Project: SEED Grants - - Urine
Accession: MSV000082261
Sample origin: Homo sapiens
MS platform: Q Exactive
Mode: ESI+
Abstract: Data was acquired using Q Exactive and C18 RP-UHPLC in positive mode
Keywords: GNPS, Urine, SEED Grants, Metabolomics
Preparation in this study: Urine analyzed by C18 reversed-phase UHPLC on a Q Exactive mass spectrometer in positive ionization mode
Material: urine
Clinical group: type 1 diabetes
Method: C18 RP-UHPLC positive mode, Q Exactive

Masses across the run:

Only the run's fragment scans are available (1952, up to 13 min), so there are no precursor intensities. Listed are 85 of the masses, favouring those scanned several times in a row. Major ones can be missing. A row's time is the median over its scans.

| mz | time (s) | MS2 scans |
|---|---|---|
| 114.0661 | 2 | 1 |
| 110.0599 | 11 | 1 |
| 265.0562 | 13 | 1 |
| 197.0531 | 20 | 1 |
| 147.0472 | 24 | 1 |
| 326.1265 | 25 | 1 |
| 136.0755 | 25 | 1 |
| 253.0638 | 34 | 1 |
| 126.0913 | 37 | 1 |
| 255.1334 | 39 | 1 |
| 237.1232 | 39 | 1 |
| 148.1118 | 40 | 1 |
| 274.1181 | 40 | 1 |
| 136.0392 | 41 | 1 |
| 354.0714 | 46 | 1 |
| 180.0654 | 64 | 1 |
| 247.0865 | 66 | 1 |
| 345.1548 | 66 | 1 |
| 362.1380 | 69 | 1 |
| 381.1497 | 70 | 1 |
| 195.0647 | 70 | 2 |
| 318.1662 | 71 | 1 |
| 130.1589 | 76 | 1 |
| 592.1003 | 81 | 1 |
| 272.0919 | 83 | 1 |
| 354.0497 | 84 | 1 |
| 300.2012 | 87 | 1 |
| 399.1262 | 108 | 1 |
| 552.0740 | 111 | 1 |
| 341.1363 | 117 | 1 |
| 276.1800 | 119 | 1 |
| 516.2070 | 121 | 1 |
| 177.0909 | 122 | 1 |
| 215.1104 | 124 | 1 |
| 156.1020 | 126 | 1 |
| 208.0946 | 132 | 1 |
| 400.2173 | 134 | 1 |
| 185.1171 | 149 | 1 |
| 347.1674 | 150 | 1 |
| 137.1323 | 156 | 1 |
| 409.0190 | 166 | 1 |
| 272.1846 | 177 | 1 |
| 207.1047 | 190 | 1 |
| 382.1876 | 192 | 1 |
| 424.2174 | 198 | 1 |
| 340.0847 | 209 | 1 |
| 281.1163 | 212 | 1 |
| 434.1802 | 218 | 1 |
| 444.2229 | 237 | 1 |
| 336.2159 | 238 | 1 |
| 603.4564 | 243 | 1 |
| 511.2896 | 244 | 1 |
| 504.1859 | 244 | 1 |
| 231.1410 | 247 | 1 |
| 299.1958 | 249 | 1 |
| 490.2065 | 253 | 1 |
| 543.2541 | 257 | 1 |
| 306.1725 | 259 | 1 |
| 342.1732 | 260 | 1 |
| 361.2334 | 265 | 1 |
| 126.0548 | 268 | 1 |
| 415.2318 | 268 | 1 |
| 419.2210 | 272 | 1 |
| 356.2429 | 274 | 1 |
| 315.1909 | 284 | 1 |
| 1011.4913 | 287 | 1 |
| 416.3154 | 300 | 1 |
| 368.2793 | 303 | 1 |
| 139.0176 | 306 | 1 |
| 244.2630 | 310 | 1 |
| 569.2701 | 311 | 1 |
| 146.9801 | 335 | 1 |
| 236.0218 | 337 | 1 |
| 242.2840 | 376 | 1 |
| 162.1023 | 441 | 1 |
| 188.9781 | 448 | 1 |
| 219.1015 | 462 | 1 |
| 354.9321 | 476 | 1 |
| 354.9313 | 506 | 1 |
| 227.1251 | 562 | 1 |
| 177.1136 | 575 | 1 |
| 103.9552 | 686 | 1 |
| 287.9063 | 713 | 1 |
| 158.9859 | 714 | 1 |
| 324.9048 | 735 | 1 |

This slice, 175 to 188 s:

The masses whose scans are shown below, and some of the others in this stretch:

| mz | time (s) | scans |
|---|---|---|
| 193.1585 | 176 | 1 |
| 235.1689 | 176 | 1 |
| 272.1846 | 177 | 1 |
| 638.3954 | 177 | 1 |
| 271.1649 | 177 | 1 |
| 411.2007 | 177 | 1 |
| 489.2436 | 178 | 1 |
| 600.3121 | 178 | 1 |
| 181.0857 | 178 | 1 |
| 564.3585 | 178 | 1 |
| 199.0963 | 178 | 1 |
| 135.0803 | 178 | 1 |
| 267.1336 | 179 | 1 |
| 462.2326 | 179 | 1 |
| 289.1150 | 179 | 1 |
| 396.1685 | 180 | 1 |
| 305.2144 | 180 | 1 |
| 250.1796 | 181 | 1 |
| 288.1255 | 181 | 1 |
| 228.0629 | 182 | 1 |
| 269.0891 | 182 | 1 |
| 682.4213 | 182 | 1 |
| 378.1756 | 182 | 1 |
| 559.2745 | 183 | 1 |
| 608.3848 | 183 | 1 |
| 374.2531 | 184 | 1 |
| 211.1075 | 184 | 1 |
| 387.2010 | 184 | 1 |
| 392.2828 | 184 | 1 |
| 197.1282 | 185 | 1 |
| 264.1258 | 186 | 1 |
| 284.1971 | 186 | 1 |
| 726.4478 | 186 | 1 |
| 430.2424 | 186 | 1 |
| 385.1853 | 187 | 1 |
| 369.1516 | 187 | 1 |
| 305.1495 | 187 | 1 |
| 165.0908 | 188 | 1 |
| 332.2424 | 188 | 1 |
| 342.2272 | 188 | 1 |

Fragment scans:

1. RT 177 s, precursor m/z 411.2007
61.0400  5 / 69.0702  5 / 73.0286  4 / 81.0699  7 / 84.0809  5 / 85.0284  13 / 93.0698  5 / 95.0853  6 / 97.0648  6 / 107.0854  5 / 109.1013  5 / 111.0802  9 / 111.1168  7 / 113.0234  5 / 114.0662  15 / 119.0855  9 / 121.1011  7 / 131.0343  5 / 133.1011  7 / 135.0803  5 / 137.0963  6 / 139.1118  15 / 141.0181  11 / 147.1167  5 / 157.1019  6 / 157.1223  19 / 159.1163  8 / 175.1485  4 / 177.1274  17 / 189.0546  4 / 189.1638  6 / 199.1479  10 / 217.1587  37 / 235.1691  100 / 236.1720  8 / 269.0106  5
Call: C21H31O8+; most likely C21H30O8 as [M+H]+. No structure assigned.
Peak formulas, by exact mass: 69.0702: C5H9+; 73.0286: C3H5O2+; 81.0699: C6H9+; 85.0284: C4H5O2+; 93.0698: C7H9+; 95.0853: C7H11+; 97.0648: C6H9O+; 107.0854: C8H11+; 109.1013: C8H13+; 111.0802: C7H11O+; 111.1168: C8H15+; 113.0234: C5H5O3+; 119.0855: C9H11+; 121.1011: C9H13+; 131.0343: C5H7O4+; 133.1011: C10H13+; 135.0803: C9H11O+; 137.0963: C9H13O+; 139.1118: C9H15O+; 141.0181: C6H5O4+; 147.1167: C11H15+; 157.1019: C12H13+; 157.1223: C9H17O2+; 159.1163: C12H15+; 175.1485: C13H19+; 177.1274: C12H17O+; 189.0546: C11H9O3+; 189.1638: C14H21+; 199.1479: C15H19+; 217.1587: C15H21O+; 235.1691: C15H23O2+

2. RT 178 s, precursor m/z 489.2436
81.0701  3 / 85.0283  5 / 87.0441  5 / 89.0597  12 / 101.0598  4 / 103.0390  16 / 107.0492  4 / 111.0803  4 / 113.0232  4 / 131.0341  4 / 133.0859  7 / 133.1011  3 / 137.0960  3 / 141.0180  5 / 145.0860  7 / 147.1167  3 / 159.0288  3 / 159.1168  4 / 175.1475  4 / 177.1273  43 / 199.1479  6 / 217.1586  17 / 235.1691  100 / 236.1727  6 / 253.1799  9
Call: Tentative composition C22H37N2O10+. This ion alone may not settle the call.
Peak formulas, by exact mass: 85.0283: C4H5O2+; 87.0441: C4H7O2+; 89.0597: C4H9O2+; 103.0390: C4H7O3+; 133.0859: C6H13O3+; 141.0180: C6H5O4+; 145.0860: C7H13O3+; 159.1168: C12H15+; 177.1273: C12H17O+; 199.1479: C15H19+; 217.1586: C15H21O+; 235.1691: C15H23O2+; 253.1799: C15H25O3+

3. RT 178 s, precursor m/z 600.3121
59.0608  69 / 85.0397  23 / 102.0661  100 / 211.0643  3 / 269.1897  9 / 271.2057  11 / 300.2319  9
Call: Candidate ion formulas, none certain: C28H46N3O11+ 0.15. Low-mass fragments fit 102.0661 C3H8N3O+, 85.0397 C3H5N2O+, 59.0608 C2H7N2+.

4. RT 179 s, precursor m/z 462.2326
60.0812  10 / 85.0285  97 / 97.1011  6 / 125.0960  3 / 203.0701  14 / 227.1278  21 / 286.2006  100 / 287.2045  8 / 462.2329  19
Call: C21H36NO10+; most likely C21H35NO10 as [M+H]+. No structure assigned.
Peak formulas, by exact mass: 60.0812: C3H10N+; 85.0285: C4H5O2+; 97.1011: C7H13+; 203.0701: C12H11O3+; 227.1278: C12H19O4+; 286.2006: C15H28NO4+; 462.2329: C21H36NO10+ (precursor)

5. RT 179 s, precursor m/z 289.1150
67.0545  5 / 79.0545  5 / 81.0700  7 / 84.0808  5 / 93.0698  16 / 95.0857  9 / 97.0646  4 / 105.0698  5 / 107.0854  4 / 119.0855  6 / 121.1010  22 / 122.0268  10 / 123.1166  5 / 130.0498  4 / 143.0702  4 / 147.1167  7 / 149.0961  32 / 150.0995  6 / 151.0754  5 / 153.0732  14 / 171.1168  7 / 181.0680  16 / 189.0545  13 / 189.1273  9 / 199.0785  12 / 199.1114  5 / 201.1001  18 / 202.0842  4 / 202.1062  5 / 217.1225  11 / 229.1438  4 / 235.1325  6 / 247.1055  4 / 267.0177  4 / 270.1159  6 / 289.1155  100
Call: C13H18N2NaO4+; most likely C13H18N2O4 as [M+Na]+. No structure assigned. This scan alone may not settle the call.
Peak formulas, by exact mass: 67.0545: C5H7+; 79.0545: C6H7+; 81.0700: C6H9+; 84.0808: C5H10N+; 93.0698: C7H9+; 95.0857: C7H11+; 97.0646: C6H9O+; 105.0698: C8H9+; 107.0854: C8H11+; 119.0855: C9H11+; 121.1010: C9H13+; 123.1166: C9H15+; 130.0498: C5H8NO3+; 143.0702: C7H11O3+; 147.1167: C11H15+; 149.0961: C10H13O+; 151.0754: C9H11O2+; 189.0545: C11H9O3+; 201.1001: C10H14N2NaO+; 202.0842: C10H13NNaO2+; 247.1055: C11H16N2NaO3+; 289.1155: C13H18N2NaO4+ (precursor)

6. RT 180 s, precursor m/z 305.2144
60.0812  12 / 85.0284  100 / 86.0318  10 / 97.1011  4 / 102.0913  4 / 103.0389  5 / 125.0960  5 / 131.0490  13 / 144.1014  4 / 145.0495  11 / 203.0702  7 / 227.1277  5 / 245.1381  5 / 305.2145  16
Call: Tentatively the lipid CAR 8:0;O (C15H29NO5, [M+H]+). The selected precursor is its M+1 isotope peak.

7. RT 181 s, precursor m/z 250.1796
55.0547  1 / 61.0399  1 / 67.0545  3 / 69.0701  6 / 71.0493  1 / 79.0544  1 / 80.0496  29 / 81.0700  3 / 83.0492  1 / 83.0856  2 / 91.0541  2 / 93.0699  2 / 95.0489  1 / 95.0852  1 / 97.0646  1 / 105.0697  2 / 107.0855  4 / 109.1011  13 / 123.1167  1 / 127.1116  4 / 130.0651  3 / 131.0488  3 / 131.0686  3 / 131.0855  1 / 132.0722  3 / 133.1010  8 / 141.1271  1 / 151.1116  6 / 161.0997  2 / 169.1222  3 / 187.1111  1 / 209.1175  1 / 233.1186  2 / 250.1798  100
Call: C15H24NO2+; most likely C15H24NO2 as [M]+. No structure assigned.
Possible structures for C15H24NO2 [M]+ (probability): 10-pyridin-1-ium-1-yldecanoic acid, O=C(O)CCCCCCCCC[n+]1ccccc1: 49%; other: 51%
Peak formulas, by exact mass: 55.0547: C4H7+; 67.0545: C5H7+; 69.0701: C5H9+; 80.0496: C5H6N+; 81.0700: C6H9+; 83.0492: C5H7O+; 83.0856: C6H11+; 91.0541: C7H7+; 93.0699: C7H9+; 105.0697: C8H9+; 107.0855: C8H11+; 109.1011: C8H13+; 123.1167: C9H15+; 127.1116: C8H15O+; 130.0651: C9H8N+; 131.0488: C9H7O+; 131.0855: C10H11+; 133.1010: C10H13+; 151.1116: C10H15O+; 169.1222: C10H17O2+; 250.1798: C15H24NO2+ (precursor)

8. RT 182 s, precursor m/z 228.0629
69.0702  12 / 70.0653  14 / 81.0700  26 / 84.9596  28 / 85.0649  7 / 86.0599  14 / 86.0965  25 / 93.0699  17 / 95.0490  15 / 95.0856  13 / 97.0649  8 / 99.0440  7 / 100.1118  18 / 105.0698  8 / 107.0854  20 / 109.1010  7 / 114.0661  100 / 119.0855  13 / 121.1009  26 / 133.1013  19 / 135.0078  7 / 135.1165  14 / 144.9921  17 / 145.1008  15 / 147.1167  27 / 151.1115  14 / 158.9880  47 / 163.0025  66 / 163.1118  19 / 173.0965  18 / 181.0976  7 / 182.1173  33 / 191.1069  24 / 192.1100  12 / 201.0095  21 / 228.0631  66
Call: Ion formula C11H11NNaO3+; adduct and structure open. This ion alone may not settle the call.

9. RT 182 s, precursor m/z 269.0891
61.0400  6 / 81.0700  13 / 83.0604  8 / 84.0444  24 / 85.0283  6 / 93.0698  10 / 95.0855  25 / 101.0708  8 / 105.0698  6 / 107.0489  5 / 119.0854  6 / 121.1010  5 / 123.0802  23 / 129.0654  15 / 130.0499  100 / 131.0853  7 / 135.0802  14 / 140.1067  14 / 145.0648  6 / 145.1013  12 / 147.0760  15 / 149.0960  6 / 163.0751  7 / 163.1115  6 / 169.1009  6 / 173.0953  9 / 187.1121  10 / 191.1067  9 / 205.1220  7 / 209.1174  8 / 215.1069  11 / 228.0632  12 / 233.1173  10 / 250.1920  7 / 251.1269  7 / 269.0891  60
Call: Low-mass fragments fit 149.0960 C10H13O+, 147.0760 C5H11N2O3+, 145.1013 C11H13+, 135.0802 C9H11O+, 131.0853 C10H11+, 130.0499 C5H8NO3+, 129.0654 C5H9N2O2+, 123.0802 C8H11O+, 121.1010 C9H13+, 119.0854 C9H11+, 107.0489 C7H7O+, 105.0698 C8H9+, 101.0708 C4H9N2O+, 95.0855 C7H11+, 93.0698 C7H9+, 85.0283 C4H5O2+, 84.0444 C4H6NO+, 83.0604 C4H7N2+, 81.0700 C6H9+.

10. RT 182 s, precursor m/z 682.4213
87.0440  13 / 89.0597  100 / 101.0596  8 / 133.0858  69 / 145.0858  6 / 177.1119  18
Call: C29H64NO16+; most likely C29H60O16 as [M+NH4]+. No structure assigned.
Possible structures for C29H60O16 [M+NH4]+ (probability): OCCOCCOCCOCCOCCOCCOCCOCC(O)COCCOCCOCCOCCOCCOCCO (in silico): 9%; COC(O)COCCOCCOCCOCCOCCOCCOCCOCCOCCOCCOCCOCCOCCO: 5%; OCCOCCOCCOCCOCCOCCOCC(O)CC(O)COCCOCCOCCOCCOCCOCCO (in silico): 3%; other: 83%
Peak formulas, by exact mass: 87.0440: C4H7O2+; 89.0597: C4H9O2+; 101.0596: C5H9O2+; 133.0858: C6H13O3+; 145.0858: C7H13O3+; 177.1119: C8H17O4+

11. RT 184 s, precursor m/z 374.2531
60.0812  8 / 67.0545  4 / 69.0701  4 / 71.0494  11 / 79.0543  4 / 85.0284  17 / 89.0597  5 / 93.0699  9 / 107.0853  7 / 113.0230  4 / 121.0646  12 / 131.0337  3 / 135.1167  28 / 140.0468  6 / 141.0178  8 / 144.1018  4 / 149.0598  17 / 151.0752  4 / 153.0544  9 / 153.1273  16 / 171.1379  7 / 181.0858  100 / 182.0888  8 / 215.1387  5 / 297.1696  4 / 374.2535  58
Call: Tentative composition C19H36NO6+.
Peak formulas, by exact mass: 60.0812: C3H10N+; 71.0494: C4H7O+; 85.0284: C4H5O2+; 89.0597: C4H9O2+; 93.0699: C7H9+; 107.0853: C8H11+; 121.0646: C8H9O+; 135.1167: C10H15+; 141.0178: C6H5O4+; 144.1018: C7H14NO2+; 149.0598: C9H9O2+; 153.0544: C8H9O3+; 153.1273: C10H17O+; 171.1379: C10H19O2+; 181.0858: C10H13O3+; 374.2535: C19H36NO6+ (precursor)

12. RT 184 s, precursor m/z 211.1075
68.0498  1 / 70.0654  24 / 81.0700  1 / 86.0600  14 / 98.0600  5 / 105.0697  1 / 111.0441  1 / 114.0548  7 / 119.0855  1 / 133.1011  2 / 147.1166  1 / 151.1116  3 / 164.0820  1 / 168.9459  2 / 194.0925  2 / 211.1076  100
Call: Tentatively Cyclic-Pro-hyp, O=C1C2CC(O)CN2C(=O)C2CCCN12 or a related isomer (C10H14N2O3, [M+H]+). Likely class: Carboxylic acids and derivatives.
Peak formulas, by exact mass: 70.0654: C4H8N+; 86.0600: C4H8NO+; 98.0600: C5H8NO+; 111.0441: C6H7O2+; 114.0548: C5H8NO2+; 119.0855: C9H11+; 211.1076: C10H15N2O3+ (precursor)

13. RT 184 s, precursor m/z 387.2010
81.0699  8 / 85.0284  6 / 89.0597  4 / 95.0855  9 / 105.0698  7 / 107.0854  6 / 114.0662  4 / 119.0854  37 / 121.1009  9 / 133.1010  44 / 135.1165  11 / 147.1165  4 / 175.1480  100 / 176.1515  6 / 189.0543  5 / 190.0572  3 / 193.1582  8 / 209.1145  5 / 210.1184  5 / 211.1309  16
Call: C19H31O8+; most likely C19H30O8 as [M+H]+. No structure assigned.
Peak formulas, by exact mass: 81.0699: C6H9+; 85.0284: C4H5O2+; 95.0855: C7H11+; 105.0698: C8H9+; 107.0854: C8H11+; 119.0854: C9H11+; 121.1009: C9H13+; 133.1010: C10H13+; 135.1165: C10H15+; 147.1165: C11H15+; 175.1480: C13H19+; 189.0543: C11H9O3+; 193.1582: C13H21O+

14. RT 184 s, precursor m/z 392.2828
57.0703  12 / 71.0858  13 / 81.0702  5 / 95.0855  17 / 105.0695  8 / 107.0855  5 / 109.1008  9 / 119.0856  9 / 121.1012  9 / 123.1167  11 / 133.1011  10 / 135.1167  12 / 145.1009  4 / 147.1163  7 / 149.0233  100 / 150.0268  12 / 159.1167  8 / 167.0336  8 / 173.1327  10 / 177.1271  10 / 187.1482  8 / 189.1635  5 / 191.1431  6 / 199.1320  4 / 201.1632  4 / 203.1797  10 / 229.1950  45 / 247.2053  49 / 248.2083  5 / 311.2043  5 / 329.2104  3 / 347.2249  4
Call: Candidate ion formulas, none certain: C20H42NO4S+ 0.81. The first would be C20H41NO4S as [M+H]+. Assuming C20H42NO4S+: assigned product ions: 347.2249 C18H35O4S+, 311.2043 C18H31O2S+, 247.2053 C17H27O+, 229.1950 C17H25+, 203.1797 C15H23+, 201.1632 C15H21+, 191.1431 C13H19O+, 189.1635 C14H21+, 187.1482 C14H19+, 177.1271 C12H17O+, 173.1327 C13H17+, 159.1167 C12H15+, 147.1163 C11H15+, 135.1167 C10H15+, 133.1011 C10H13+, 123.1167 C9H15+, 121.1012 C9H13+, 119.0856 C9H11+, 109.1008 C8H13+, 107.0855 C8H11+, 105.0695 C8H9+, 95.0855 C7H11+, 81.0702 C6H9+, 71.0858 C5H11+, 57.0703 C4H9+.

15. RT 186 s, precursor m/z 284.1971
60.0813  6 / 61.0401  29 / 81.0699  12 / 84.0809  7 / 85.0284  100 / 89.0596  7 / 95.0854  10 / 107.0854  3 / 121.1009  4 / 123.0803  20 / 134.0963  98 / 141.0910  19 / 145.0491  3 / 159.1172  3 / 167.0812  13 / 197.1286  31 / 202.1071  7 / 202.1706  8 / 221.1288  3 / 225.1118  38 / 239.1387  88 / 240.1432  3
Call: Candidate ion formulas, none certain: C14H26N3O3+ 0.11. Precursor loses C2H7N to 239.1387. Low-mass fragments fit 141.0910 C8H13O2+, 134.0963 C9H12N+, 123.0803 C8H11O+, 95.0854 C7H11+, 89.0596 C4H9O2+, 85.0284 C4H5O2+, 84.0809 C5H10N+, 81.0699 C6H9+, 60.0813 C3H10N+.

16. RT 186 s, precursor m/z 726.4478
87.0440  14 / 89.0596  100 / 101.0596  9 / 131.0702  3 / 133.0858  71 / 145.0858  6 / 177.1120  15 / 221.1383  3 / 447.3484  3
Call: C31H68NO17+; most likely C31H64O17 as [M+NH4]+. No structure assigned.
Possible structures for C31H64O17 [M+NH4]+ (probability): OCCOCCOCCOCCOCCOCCOCCOCC(O)COCCOCCOCCOCCOCCOCCOCCO (in silico): 7%; OCCOCCOCCOCCOCCOCCOCCOCCOCC(O)COCCOCCOCCOCCOCCOCCO (in silico): 3%; other: 90%
Peak formulas, by exact mass: 87.0440: C4H7O2+; 89.0596: C4H9O2+; 101.0596: C5H9O2+; 133.0858: C6H13O3+; 145.0858: C7H13O3+; 177.1120: C8H17O4+

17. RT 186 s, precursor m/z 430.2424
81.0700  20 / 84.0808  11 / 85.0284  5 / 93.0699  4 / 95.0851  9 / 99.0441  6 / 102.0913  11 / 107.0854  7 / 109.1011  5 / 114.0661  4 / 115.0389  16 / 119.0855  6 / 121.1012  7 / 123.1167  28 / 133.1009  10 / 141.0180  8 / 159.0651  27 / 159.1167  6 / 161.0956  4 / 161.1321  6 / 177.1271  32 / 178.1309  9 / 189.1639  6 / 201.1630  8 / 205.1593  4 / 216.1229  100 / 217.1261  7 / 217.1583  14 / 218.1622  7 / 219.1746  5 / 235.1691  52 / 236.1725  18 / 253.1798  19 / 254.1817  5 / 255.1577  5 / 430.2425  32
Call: [M+H]+ of C21H35NO8, probably COC(=O)CCC(=O)OCCN1C(C)(C)CC(OC(=O)CCC(=O)OC)CC1(C)C. This scan alone may not settle the call.
Possible structures for C21H35NO8 [M+H]+ (probability): COC(=O)CCC(=O)OCCN1C(C)(C)CC(OC(=O)CCC(=O)OC)CC1(C)C: 72%; other: 28%
Peak formulas, by exact mass: 81.0700: C6H9+; 84.0808: C5H10N+ tetrahydropyridinium (piperidine type); 85.0284: C4H5O2+; 93.0699: C7H9+; 95.0851: C7H11+; 99.0441: C5H7O2+; 102.0913: C5H12NO+; 107.0854: C8H11+; 109.1011: C8H13+; 115.0389: C5H7O3+ (piece *C(=O)CCC(=O)OC); 119.0855: C9H11+; 121.1012: C9H13+; 123.1167: C9H15+; 133.1009: C10H13+; 141.0180: C6H5O4+; 159.0651: C7H11O4+ (piece *CCOC(=O)CCC(=O)OC); 159.1167: C12H15+; 161.0956: C11H13O+; 161.1321: C12H17+; 177.1271: C12H17O+; 189.1639: C14H21+; 201.1630: C15H21+; 205.1593: C14H21O+; 216.1229: C10H18NO4+; 217.1583: C15H21O+; 219.1746: C15H23O+; 235.1691: C15H23O2+; 253.1798: C15H25O3+; 430.2425: C21H36NO8+ (precursor)

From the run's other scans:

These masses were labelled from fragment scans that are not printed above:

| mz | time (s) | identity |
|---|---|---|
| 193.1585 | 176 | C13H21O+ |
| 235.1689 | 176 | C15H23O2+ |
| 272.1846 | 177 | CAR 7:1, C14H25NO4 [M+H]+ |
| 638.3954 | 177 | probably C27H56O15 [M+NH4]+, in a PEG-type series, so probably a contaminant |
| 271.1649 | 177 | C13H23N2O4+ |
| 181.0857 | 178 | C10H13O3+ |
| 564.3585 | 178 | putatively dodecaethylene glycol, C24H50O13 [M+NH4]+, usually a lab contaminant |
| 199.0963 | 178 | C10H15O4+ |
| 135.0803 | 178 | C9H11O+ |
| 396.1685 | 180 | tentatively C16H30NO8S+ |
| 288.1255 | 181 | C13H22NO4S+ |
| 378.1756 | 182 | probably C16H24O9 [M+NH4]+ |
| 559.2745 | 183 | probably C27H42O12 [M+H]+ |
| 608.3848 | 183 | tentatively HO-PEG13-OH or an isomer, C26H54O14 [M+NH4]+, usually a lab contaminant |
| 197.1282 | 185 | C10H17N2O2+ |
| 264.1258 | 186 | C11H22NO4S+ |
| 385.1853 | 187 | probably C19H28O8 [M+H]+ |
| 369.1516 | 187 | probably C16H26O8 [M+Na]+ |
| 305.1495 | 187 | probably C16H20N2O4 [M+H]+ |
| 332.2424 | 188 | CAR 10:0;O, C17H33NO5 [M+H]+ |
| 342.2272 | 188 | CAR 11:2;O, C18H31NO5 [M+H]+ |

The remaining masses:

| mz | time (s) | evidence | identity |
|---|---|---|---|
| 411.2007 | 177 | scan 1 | probably C21H30O8 [M+H]+ |
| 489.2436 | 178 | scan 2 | tentatively C22H37N2O10+ |
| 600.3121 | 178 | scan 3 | unlabelled |
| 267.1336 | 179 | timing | probably [M+H]+ of the molecule that gives 289.1150 (C13H18N2O4) |
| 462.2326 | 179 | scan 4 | probably C21H35NO10 [M+H]+ |
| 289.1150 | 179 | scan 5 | probably C13H18N2O4 [M+Na]+ |
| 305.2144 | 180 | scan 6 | perhaps an isotope peak of C15H30NO5+ |
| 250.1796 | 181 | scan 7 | probably C15H24NO2 [M]+ |
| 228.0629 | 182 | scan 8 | probably C11H11NNaO3+ |
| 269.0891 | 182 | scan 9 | unlabelled |
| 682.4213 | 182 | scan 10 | probably C29H60O16 [M+NH4]+, in a PEG-type series, so probably a contaminant |
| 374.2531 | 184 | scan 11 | tentatively C19H36NO6+ |
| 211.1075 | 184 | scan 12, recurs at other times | tentatively Cyclic-Pro-hyp or an isomer, C10H14N2O3 [M+H]+ (perhaps background, or a peak's tail) |
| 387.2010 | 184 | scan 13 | probably C19H30O8 [M+H]+ |
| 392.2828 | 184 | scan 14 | unlabelled |
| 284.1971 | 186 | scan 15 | unlabelled |
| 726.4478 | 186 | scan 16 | probably C31H64O17 [M+NH4]+, in a PEG-type series, so probably a contaminant |
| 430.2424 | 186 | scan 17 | likely COC(=O)CCC(=O)OCCN1C(C)(C)CC(OC(=O)CCC(=O)OC)CC1(C)C, C21H35NO8 [M+H]+, usually a lab contaminant |
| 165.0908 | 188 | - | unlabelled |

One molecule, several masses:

- At 179 s, 2 masses probably come from one molecule, C13H18N2O4: 289.1150 [M+Na]+ and 267.1336 [M+H]+.